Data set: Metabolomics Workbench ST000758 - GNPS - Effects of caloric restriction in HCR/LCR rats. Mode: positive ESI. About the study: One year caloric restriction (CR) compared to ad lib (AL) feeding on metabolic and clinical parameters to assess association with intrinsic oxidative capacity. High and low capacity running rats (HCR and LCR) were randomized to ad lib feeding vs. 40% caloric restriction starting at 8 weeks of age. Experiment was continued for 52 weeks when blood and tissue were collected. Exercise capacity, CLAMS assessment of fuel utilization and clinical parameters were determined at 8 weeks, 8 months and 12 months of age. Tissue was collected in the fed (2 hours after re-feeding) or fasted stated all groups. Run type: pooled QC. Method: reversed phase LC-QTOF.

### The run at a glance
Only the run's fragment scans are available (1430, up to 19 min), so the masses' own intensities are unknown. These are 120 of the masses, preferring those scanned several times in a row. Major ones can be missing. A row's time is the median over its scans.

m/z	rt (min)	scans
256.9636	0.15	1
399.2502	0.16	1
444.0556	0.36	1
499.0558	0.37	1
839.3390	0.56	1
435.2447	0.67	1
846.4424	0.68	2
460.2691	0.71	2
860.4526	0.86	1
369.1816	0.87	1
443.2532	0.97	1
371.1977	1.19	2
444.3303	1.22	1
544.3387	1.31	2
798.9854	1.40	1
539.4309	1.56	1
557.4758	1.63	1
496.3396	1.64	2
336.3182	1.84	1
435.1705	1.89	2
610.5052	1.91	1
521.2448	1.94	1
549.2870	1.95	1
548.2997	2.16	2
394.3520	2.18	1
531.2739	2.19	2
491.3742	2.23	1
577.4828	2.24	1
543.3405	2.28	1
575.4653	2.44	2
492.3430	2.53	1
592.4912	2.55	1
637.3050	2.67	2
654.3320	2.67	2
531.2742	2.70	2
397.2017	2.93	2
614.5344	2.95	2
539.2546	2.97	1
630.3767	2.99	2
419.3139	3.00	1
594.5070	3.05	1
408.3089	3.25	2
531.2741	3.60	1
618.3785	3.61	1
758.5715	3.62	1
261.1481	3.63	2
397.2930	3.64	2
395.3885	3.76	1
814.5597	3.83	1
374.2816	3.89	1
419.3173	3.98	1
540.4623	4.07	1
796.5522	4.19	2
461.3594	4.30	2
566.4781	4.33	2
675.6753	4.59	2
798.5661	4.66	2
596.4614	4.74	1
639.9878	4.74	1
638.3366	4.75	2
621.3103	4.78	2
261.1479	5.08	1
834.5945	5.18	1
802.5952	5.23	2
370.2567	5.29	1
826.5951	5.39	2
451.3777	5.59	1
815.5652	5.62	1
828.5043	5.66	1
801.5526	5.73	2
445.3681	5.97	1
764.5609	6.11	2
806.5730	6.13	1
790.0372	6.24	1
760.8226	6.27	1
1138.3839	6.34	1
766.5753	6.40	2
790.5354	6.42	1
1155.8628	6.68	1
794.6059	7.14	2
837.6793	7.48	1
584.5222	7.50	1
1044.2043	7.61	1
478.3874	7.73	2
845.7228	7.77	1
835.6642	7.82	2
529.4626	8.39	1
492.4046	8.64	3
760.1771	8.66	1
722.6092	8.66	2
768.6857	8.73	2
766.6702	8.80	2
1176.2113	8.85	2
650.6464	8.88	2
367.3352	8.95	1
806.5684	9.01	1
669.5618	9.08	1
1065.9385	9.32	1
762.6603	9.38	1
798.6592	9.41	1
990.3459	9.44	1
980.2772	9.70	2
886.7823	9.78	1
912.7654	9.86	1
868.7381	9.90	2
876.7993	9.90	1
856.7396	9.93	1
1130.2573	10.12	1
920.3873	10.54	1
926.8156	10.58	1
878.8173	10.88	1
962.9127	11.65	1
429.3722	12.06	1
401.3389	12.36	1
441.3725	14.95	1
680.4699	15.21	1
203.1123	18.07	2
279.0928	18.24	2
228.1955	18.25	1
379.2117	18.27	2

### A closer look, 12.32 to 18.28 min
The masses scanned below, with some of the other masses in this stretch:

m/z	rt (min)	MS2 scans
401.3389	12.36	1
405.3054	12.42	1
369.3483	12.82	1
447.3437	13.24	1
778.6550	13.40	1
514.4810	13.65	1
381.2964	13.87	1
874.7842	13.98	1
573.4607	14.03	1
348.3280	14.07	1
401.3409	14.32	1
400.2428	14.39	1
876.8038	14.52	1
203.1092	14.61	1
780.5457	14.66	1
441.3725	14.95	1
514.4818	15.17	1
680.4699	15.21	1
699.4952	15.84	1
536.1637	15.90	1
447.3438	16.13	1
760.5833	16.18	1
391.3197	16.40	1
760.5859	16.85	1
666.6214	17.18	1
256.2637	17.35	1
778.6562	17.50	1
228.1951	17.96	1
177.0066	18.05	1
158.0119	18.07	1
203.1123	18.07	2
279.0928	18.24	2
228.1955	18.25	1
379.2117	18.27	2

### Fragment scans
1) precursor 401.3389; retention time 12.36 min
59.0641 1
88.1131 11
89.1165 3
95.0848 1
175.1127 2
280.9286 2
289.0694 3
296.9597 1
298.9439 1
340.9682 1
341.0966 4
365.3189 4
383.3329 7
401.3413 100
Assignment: Losses from the precursor: 2 H2O to 365.3189. Ion formula C27H45O2+; adduct and structure open. This scan alone may not settle the call.

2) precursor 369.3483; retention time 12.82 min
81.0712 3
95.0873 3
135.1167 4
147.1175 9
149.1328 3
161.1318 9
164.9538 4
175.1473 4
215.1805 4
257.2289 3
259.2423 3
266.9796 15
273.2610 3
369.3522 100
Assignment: Fragments with one fitting formula: 149.1328 C11H17+, 147.1175 C11H15+, 135.1167 C10H15+. No formula scored well. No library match.

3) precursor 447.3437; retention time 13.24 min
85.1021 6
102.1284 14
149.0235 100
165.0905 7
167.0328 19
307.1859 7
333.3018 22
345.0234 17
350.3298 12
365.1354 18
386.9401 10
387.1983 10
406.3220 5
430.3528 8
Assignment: Fragments with one fitting formula: 102.1284 C6H16N+, 85.1021 C6H13+. No formula scored well. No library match.

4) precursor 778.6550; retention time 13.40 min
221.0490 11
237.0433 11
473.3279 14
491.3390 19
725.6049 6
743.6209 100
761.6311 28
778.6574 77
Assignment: Losses from the precursor: NH3 to 761.6311, H2O + NH3 to 743.6209. No formula scored well. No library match.

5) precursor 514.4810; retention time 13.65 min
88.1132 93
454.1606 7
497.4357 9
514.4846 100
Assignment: Fragments with one fitting formula: 88.1132 C5H14N+. Candidate ion formulas, none certain: C31H64NO4+ 0.44. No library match.

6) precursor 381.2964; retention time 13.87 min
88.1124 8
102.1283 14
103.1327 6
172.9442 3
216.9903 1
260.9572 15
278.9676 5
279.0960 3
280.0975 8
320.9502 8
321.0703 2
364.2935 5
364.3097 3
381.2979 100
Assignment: Fragments with one fitting formula: 102.1283 C6H16N+, 88.1124 C5H14N+. No formula scored well. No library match.

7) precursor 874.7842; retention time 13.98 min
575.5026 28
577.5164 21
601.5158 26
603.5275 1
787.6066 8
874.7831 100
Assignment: Lipid: TG 52:3 (C55H100O6, [M+NH4]+). Sum composition; the individual chains are not resolved.

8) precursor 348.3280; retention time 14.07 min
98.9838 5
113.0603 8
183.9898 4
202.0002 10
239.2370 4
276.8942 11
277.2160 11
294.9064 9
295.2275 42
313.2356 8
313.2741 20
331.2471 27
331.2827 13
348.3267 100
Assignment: Tentative composition C23H42NO+.

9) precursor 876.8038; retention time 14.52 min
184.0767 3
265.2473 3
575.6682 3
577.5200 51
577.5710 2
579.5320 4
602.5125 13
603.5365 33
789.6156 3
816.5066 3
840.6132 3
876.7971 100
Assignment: triacylglycerol; TG 52:2; C55H102O6; [M+NH4]+.

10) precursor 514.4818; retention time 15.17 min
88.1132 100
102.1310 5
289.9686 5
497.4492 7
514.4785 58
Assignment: Fragments with one fitting formula: 88.1132 C5H14N+. Candidate ion formulas, none certain: C31H64NO4+ 0.63. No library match.

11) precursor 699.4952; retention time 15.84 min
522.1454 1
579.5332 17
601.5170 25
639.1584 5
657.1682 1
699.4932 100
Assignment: Likely formula C37H73O8P ([M+Na]+, ion C37H73NaO8P+). Class: Glycerophospholipids.

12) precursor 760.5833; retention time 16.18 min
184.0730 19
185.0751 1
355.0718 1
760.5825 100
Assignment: Fragments are those of a phosphatidylcholine. Mass fits PC 34:1, C42H82NO8P, as [M+H]+.

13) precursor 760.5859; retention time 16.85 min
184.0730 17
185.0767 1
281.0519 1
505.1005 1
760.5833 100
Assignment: [M+H]+ of PC 34:1, C42H82NO8P (rule-based lipid annotation). Sum composition; the individual chains are not resolved.

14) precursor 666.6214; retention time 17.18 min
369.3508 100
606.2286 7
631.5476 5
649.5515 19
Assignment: Likely formula C45H76O2 ([M+NH4]+, ion C45H80NO2+). Class: Steroids and steroid derivatives.

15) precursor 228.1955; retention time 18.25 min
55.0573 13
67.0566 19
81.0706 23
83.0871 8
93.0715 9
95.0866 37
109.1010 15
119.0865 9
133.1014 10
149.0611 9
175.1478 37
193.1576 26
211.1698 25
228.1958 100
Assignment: Fragment formulas: 211.1698 C13H23O2+, 175.1478 C13H19+, 95.0866 C7H11+, 81.0706 C6H9+. Ion formula C13H26NO2+; adduct and structure open. Class: Fatty Acyls.

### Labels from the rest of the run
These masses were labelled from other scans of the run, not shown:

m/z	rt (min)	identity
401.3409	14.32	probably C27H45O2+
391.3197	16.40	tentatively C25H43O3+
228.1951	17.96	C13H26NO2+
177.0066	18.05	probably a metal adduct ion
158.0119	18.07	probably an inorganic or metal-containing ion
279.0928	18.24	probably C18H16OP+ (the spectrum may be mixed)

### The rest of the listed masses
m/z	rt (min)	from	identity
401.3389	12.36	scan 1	probably C27H45O2+
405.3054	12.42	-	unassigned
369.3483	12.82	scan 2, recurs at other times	unassigned (perhaps background, or a peak's tail)
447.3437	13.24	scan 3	unassigned
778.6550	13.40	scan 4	unassigned
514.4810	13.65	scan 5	unassigned
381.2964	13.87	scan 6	unassigned
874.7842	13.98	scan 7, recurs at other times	TG 52:3, C55H100O6 [M+NH4]+ (perhaps background, or a peak's tail)
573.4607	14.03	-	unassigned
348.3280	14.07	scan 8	tentatively C23H42NO+
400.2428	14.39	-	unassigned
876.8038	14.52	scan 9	TG 52:2, C55H102O6 [M+NH4]+
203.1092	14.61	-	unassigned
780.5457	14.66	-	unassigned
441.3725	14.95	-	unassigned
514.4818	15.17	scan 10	unassigned
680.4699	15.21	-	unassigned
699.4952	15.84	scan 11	probably C37H73O8P [M+Na]+
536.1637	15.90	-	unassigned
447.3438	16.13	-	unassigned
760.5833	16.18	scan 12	PC 34:1, C42H82NO8P [M+H]+
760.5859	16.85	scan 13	PC 34:1, C42H82NO8P [M+H]+
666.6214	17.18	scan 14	probably C45H76O2 [M+NH4]+
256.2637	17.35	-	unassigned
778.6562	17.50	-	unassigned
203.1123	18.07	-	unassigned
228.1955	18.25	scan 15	C13H26NO2+
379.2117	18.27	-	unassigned